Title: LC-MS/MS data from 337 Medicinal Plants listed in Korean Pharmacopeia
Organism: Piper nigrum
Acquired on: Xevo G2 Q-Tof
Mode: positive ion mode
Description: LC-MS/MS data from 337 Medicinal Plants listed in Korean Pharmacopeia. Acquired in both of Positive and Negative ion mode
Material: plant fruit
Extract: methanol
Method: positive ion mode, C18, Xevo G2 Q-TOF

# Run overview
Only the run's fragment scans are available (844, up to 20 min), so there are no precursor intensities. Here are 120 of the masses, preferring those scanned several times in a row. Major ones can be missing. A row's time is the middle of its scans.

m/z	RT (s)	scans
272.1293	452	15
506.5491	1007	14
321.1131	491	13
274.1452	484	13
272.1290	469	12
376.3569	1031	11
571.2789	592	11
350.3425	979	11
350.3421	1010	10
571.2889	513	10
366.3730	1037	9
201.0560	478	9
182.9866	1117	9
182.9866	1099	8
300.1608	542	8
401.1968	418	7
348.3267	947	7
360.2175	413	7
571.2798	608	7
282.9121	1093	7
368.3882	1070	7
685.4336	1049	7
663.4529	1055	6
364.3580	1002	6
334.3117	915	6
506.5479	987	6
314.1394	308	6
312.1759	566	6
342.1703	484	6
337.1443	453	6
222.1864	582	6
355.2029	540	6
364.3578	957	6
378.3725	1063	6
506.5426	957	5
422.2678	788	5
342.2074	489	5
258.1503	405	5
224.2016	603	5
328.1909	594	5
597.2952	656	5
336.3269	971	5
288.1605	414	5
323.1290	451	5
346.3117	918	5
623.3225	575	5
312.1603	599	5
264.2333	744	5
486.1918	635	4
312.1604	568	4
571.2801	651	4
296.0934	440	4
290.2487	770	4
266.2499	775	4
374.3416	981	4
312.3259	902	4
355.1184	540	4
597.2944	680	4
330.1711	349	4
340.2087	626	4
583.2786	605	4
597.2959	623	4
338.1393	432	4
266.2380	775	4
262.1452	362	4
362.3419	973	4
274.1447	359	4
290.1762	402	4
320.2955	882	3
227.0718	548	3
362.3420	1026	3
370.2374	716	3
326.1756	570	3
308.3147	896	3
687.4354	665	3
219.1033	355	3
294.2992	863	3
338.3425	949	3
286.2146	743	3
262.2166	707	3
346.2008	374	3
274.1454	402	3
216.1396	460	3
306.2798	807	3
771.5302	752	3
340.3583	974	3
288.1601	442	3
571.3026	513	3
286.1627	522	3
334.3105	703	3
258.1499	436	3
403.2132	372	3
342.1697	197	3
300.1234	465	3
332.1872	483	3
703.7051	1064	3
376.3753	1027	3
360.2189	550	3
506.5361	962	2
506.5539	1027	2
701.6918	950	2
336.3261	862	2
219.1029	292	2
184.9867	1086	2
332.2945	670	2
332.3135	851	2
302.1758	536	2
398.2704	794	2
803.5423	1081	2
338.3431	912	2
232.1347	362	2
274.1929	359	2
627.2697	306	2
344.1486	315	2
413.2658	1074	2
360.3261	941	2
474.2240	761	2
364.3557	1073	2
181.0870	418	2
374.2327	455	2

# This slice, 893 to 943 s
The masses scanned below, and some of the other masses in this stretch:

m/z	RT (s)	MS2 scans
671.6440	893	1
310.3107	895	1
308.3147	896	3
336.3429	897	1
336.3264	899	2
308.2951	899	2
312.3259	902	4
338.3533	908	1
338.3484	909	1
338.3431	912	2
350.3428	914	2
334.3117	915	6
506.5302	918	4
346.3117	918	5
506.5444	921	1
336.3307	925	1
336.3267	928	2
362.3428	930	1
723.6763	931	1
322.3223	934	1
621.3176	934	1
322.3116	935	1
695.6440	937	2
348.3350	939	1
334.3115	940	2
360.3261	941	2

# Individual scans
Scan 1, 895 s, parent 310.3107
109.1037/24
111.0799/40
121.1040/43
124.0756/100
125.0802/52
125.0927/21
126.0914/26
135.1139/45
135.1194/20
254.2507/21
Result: Ion formula probably C20H40NO+.

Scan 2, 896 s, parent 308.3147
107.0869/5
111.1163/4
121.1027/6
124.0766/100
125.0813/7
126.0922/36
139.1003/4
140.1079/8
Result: Small ions: 107.0869 C8H11+.

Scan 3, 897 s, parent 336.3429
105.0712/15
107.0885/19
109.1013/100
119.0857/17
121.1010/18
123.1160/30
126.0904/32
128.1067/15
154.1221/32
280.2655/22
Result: Small ions: 105.0712 C8H9+.

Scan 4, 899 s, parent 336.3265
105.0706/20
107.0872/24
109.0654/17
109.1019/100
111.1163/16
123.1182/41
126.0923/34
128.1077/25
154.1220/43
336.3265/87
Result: Likely the lipid FA 18:2 amide of isobutylamine (C22H41NO, [M+H]+). Estimated probability 0.75.
Peak assignments:
  105.0706 C8H9+
  107.0872 C8H11+
  109.0654 C7H9O+
  109.1019 C8H13+
  111.1163 C8H15+
  123.1182 C9H15+
  126.0923 C7H12NO+
  128.1077 C7H14NO+
  336.3265 precursor

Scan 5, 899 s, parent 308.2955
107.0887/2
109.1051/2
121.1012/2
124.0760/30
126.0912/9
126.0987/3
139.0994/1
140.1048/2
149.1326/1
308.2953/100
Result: Ion formula probably C20H38NO+. Estimated probability 0.73.
Peak assignments:
  121.1012 C9H13+
  124.0760 C7H10NO+
  126.0912 C7H12NO+
  308.2953 precursor

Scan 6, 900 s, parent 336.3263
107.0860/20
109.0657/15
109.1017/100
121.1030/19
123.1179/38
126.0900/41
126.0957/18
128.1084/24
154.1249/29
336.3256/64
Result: Likely the lipid FA 18:2 amide of isobutylamine (C22H41NO, [M+H]+). A better scan would help confirm this. Estimated probability 0.70.
Peak assignments:
  107.0860 C8H11+
  109.0657 C7H9O+
  109.1017 C8H13+
  121.1030 C9H13+
  123.1179 C9H15+
  128.1084 C7H14NO+
  154.1249 C9H16NO+
  336.3256 precursor

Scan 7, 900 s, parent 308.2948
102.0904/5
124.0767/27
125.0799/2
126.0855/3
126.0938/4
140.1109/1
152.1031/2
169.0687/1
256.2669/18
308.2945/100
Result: Ion formula probably C20H38NO+. Estimated probability 0.60.
Peak assignments:
  124.0767 C7H10NO+
  256.2669 C16H34NO+ (loss of C4H4)
  308.2945 precursor

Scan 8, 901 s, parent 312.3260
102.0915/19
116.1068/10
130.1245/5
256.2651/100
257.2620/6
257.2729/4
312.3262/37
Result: Tentatively N-ethyloctadecanamide, CCCCCCCCCCCCCCCCCC(=O)NCC or a related isomer (C20H41NO, [M+H]+). Estimated probability 0.52.
Peak assignments:
  102.0915 C5H12NO+
  116.1068 C6H14NO+
  130.1245 C7H16NO+
  256.2651 C16H34NO+ (loss of C4H8)
  312.3262 precursor

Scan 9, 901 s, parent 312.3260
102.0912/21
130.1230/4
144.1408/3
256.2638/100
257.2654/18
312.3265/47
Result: Tentatively N-ethyloctadecanamide, CCCCCCCCCCCCCCCCCC(=O)NCC or a related isomer (C20H41NO, [M+H]+). Estimated probability 0.52. Class: Fatty Acyls.
Peak assignments:
  102.0912 C5H12NO+
  256.2638 C16H34NO+ (loss of C4H8)
  312.3265 precursor

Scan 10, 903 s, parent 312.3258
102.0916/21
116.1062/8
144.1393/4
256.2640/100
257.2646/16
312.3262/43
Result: C20H42NO+; most likely C20H41NO as [M+H]+. No structure assigned. Estimated probability 0.97.
Ranked candidates for C20H41NO [M+H]+:
  Palmitamide, N-isobutyl-, CCCCCCCCCCCCCCCC(=O)NCC(C)C 0.09
  N-butylhexadecanamide, CCCCCCCCCCCCCCCC(=O)NCCCC 0.08
  other 0.83
Peak assignments:
  102.0916 C5H12NO+
  256.2640 C16H34NO+ (loss of C4H8)
  312.3262 precursor

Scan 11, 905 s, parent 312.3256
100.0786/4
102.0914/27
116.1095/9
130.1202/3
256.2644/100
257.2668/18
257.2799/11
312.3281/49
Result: C20H42NO+; most likely C20H41NO as [M+H]+. No structure assigned. A better scan would help confirm this. Estimated probability 0.92.
Ranked candidates for C20H41NO [M+H]+:
  Palmitamide, N-isobutyl-, CCCCCCCCCCCCCCCC(=O)NCC(C)C 0.08
  N-butylhexadecanamide, CCCCCCCCCCCCCCCC(=O)NCCCC 0.07
  other 0.85
Peak assignments:
  102.0914 C5H12NO+
  256.2644 C16H34NO+ (loss of C4H8)
  312.3281 precursor

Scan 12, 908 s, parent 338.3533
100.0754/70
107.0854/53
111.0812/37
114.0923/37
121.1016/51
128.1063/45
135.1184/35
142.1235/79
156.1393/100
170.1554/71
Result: Small ions: 135.1184 C10H15+.

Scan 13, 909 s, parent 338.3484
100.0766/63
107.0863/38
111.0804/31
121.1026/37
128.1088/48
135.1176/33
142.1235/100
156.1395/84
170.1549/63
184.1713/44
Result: Small ions: 135.1176 C10H15+, 128.1088 C7H14NO+, 121.1026 C9H13+, 107.0863 C8H11+.

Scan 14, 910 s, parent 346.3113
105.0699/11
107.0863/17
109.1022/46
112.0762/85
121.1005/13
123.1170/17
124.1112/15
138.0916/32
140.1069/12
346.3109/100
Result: C23H40NO+; most likely C23H39NO as [M+H]+. No structure assigned. Estimated probability 0.96. Class: Piperidines.
Peak assignments:
  105.0699 C8H9+
  107.0863 C8H11+
  109.1022 C8H13+
  112.0762 C6H10NO+
  123.1170 C9H15+
  138.0916 C8H12NO+
  140.1069 C8H14NO+
  346.3109 precursor

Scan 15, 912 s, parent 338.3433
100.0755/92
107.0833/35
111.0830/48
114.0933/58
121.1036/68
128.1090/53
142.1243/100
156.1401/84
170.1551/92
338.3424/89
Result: C22H44NO+; most likely C22H43NO as [M+H]+. No structure assigned. Estimated probability 0.70.
Ranked candidates for C22H43NO [M+H]+:
  N-butyloctadec-9-enamide, CCCCCCCCC=CCCCCCCCC(=O)NCCCC 0.20
  N-pentylheptadec-9-enamide, CCCCCCCC=CCCCCCCCC(=O)NCCCCC 0.06
  amylamine-C17:1, CCCCCCC=CCCCCCCCCC(=O)NCCCCC 0.04
  other 0.70
Peak assignments:
  100.0755 C5H10NO+
  114.0933 C6H12NO+
  128.1090 C7H14NO+
  142.1243 C8H16NO+
  156.1401 C9H18NO+
  170.1551 C10H20NO+
  338.3424 precursor

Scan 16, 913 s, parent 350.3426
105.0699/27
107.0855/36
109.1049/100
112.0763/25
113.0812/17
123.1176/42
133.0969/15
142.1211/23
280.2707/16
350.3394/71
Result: Small ions: 133.0969 C5H13N2O2+, 123.1176 C9H15+.

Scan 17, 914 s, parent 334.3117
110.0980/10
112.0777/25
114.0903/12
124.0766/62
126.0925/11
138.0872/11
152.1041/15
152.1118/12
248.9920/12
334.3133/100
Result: Ion formula probably C22H40NO+. A better scan would help confirm this. Estimated probability 0.82.
Peak assignments:
  110.0980 C7H12N+
  112.0777 C6H10NO+
  124.0766 C7H10NO+
  126.0925 C7H12NO+
  334.3133 precursor

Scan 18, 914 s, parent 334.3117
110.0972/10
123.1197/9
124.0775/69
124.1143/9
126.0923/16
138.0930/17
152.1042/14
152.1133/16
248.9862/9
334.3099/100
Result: Ion formula probably C22H40NO+. A better scan would help confirm this. Estimated probability 0.82.
Peak assignments:
  110.0972 C7H12N+
  124.0775 C7H10NO+
  124.1143 C8H14N+
  126.0923 C7H12NO+
  138.0930 C8H12NO+
  334.3099 precursor

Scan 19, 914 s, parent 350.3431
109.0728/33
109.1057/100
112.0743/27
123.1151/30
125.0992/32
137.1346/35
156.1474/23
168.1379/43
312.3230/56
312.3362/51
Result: Small ions: 137.1346 C10H17+.

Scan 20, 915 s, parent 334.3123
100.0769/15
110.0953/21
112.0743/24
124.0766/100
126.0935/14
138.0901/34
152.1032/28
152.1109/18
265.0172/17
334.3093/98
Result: Ion formula probably C22H40NO+.

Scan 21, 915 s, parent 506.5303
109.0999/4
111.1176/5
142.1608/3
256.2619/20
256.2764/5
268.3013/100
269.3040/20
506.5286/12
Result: Composition C34H68NO+; not identified further. Estimated probability 1.00. Class: Fatty Acyls.
Peak assignments:
  111.1176 C8H15+
  268.3013 C18H38N+
  506.5286 precursor

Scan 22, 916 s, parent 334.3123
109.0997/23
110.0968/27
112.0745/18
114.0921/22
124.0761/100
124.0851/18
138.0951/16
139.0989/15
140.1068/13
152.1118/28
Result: Ion formula probably C22H40NO+. A better scan would help confirm this. Estimated probability 0.82.
Peak assignments:
  110.0968 C7H12N+
  114.0921 C6H12NO+
  124.0761 C7H10NO+
  140.1068 C8H14NO+

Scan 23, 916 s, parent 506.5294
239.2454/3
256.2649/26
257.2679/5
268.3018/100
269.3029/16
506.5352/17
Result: Tentatively N-[(Z)-octadec-9-enyl]hexadecanamide, CCCCCCCCC=CCCCCCCCCNC(=O)CCCCCCCCCCCCCCC or a related isomer (C34H67NO, [M+H]+). Estimated probability 0.61. Class: Fatty Acyls.
Peak assignments:
  256.2649 C16H34NO+
  268.3018 C18H38N+
  506.5352 precursor

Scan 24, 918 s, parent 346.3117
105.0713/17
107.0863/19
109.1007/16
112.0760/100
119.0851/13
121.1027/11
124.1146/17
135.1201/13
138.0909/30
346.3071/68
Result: Formula candidates: C23H40NO+, score 0.76. The first would be C23H39NO as [M+H]+. If C23H40NO+: assigned ions: 138.0909 C8H12NO+, 121.1027 C9H13+, 119.0851 C9H11+, 112.0760 C6H10NO+, 109.1007 C8H13+, 107.0863 C8H11+, 105.0713 C8H9+.

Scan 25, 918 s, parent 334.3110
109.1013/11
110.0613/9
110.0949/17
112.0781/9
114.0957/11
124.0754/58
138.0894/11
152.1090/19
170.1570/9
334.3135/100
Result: Ion formula probably C22H40NO+. Estimated probability 0.78.
Peak assignments:
  109.1013 C8H13+
  110.0613 C6H8NO+
  124.0754 C7H10NO+
  152.1090 C9H14NO+
  334.3135 precursor

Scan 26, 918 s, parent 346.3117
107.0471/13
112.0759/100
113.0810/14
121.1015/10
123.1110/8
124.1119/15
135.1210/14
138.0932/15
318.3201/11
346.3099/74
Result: Formula candidates: C23H40NO+, score 0.61. The first would be C23H39NO as [M+H]+. If C23H40NO+: peaks explained: 318.3201 C22H40N+, 138.0932 C8H12NO+, 124.1119 C8H14N+, 121.1015 C9H13+, 112.0759 C6H10NO+. Losses from the precursor: CO to 318.3201.

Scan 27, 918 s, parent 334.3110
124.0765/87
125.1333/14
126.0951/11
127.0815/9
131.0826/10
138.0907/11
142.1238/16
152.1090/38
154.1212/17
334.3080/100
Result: Ion formula probably C22H40NO+. Estimated probability 0.83.
Peak assignments:
  124.0765 C7H10NO+
  125.1333 C9H17+
  142.1238 C8H16NO+
  152.1090 C9H14NO+

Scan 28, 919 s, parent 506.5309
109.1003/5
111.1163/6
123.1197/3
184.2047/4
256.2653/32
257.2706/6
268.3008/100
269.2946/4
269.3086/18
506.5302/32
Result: Composition C34H68NO+; not identified further. Estimated probability 1.00. Class: Fatty Acyls.
Peak assignments:
  111.1163 C8H15+
  256.2653 C16H34NO+
  268.3008 C18H38N+
  506.5302 precursor

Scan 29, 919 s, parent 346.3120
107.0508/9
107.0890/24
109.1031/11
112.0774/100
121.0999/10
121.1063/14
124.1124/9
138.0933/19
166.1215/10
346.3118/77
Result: C23H40NO+; most likely C23H39NO as [M+H]+. No structure assigned. Estimated probability 0.96. Class: Piperidines.
Peak assignments:
  107.0508 C7H7O+
  109.1031 C8H13+
  112.0774 C6H10NO+
  124.1124 C8H14N+
  138.0933 C8H12NO+
  346.3118 precursor

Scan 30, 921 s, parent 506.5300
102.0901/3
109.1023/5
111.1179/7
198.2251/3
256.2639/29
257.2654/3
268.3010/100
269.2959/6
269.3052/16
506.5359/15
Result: Tentatively N-[(Z)-octadec-9-enyl]hexadecanamide, CCCCCCCCC=CCCCCCCCCNC(=O)CCCCCCCCCCCCCCC or a related isomer (C34H67NO, [M+H]+). Estimated probability 0.63. Class: Fatty Acyls.
Peak assignments:
  109.1023 C8H13+
  111.1179 C8H15+
  256.2639 C16H34NO+
  268.3010 C18H38N+
  506.5359 precursor

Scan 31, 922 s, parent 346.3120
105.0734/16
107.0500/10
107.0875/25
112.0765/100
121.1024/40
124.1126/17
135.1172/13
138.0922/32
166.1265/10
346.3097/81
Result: C23H40NO+; most likely C23H39NO as [M+H]+. No structure assigned. Estimated probability 0.95. Class: Piperidines.
Peak assignments:
  107.0500 C7H7O+
  107.0875 C8H11+
  112.0765 C6H10NO+
  121.1024 C9H13+
  124.1126 C8H14N+
  135.1172 C10H15+
  138.0922 C8H12NO+
  346.3097 precursor

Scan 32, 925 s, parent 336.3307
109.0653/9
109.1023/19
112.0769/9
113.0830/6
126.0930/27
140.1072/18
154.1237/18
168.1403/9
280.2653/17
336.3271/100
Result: Small ions: 109.1023 C8H13+.

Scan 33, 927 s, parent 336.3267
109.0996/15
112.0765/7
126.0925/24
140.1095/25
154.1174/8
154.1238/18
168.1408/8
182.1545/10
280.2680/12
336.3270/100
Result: C22H42NO+; most likely C22H41NO as [M+H]+. No structure assigned. Estimated probability 0.84.
Peak assignments:
  112.0765 C6H10NO+
  126.0925 C7H12NO+
  154.1238 C9H16NO+
  168.1408 C10H18NO+
  182.1545 C11H20NO+
  336.3270 precursor

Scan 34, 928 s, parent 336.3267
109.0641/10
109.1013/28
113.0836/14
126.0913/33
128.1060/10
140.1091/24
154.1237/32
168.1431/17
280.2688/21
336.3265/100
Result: Ion formula probably C22H42NO+. Estimated probability 0.84.
Peak assignments:
  109.0641 C7H9O+
  109.1013 C8H13+
  126.0913 C7H12NO+
  140.1091 C8H14NO+
  154.1237 C9H16NO+
  336.3265 precursor

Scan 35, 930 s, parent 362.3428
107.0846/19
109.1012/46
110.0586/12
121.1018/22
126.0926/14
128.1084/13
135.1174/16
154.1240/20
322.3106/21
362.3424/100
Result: Tentatively the lipid FA 20:3 amide of isobutylamine (C24H43NO, [M+H]+). Estimated probability 0.70.
Peak assignments:
  109.1012 C8H13+
  121.1018 C9H13+
  126.0926 C7H12NO+
  128.1084 C7H14NO+
  135.1174 C10H15+
  154.1240 C9H16NO+
  322.3106 C21H40NO+ (loss of C3H4)
  362.3424 precursor

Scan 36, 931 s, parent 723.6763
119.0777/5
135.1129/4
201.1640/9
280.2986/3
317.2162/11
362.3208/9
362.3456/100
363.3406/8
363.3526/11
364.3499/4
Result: Comes out with scan 35, and the two masses fit one molecule, C24H43NO, as [M+H]+ there and [2M+H]+ here. Tentatively the lipid FA 20:3 amide of isobutylamine (C24H43NO, [2M+H]+). This ion alone may not settle the call. Estimated probability 0.62.
Peak assignments:
  201.1640 C15H21+
  362.3456 C24H44NO+
  363.3406 C23H43N2O+

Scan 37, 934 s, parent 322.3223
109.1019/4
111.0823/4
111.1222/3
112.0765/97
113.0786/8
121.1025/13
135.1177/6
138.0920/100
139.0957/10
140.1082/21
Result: Small ions: 135.1177 C10H15+, 121.1025 C9H13+.

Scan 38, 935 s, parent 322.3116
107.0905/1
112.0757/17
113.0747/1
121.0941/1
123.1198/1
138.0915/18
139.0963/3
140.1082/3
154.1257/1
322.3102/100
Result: Formula candidates: C21H40NO+, score 0.65. The first would be C21H39NO as [M+H]+. If C21H40NO+: fragments: 140.1082 C8H14NO+, 138.0915 C8H12NO+, 112.0757 C6H10NO+.

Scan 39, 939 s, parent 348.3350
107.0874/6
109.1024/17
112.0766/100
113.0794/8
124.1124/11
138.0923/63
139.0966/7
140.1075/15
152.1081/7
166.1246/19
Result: Small ions: 109.1024 C8H13+, 107.0874 C8H11+.

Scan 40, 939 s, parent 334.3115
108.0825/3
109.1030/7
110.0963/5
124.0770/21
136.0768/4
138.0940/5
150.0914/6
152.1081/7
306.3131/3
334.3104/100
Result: Composition C22H40NO+; not identified further. Estimated probability 0.91.
Peak assignments:
  108.0825 C7H10N+
  109.1030 C8H13+
  110.0963 C7H12N+
  124.0770 C7H10NO+
  136.0768 C8H10NO+
  150.0914 C9H12NO+
  152.1081 C9H14NO+
  334.3104 precursor

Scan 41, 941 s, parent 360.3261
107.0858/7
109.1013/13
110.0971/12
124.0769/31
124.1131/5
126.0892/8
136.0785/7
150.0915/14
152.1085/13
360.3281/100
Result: Likely the lipid FA 20:3 amide of pyrrolidine (C24H41NO, [M+H]+). Estimated probability 0.74.
Peak assignments:
  107.0858 C8H11+
  109.1013 C8H13+
  110.0971 C7H12N+
  124.0769 C7H10NO+
  124.1131 C8H14N+
  150.0915 C9H12NO+
  152.1085 C9H14NO+
  360.3281 precursor

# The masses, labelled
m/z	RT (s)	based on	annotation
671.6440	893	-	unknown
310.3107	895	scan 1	tentatively C20H40NO+
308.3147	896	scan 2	unknown
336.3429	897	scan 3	unknown
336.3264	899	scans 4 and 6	likely FA 18:2 amide of isobutylamine, C22H41NO [M+H]+
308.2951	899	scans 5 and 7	tentatively C20H38NO+
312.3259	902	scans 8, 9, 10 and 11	tentatively N-ethyloctadecanamide or an isomer, C20H41NO [M+H]+, usually a lab contaminant
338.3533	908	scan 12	unknown
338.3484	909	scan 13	unknown
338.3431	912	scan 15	probably C22H43NO [M+H]+
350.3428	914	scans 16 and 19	unknown
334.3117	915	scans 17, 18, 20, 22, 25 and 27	tentatively C22H40NO+
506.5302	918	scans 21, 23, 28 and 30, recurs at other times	tentatively N-[(Z)-octadec-9-enyl]hexadecanamide or an isomer, C34H67NO [M+H]+ (perhaps background, or a peak's tail)
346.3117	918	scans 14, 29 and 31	probably C23H39NO [M+H]+
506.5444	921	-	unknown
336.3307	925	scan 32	unknown
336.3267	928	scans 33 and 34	probably C22H41NO [M+H]+
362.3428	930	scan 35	tentatively FA 20:3 amide of isobutylamine, C24H43NO [M+H]+
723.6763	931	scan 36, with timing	probably [2M+H]+ of the molecule that gives 362.3428 (tentatively FA 20:3 amide of isobutylamine)
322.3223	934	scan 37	unknown
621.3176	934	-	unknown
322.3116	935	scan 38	unknown
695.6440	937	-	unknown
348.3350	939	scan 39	unknown
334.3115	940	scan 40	C22H40NO+
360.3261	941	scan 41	likely FA 20:3 amide of pyrrolidine, C24H41NO [M+H]+

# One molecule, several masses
- At 930 s, 2 masses probably come from one molecule, tentatively FA 20:3 amide of isobutylamine (C24H43NO): 362.3428 [M+H]+ and 723.6763 [2M+H]+.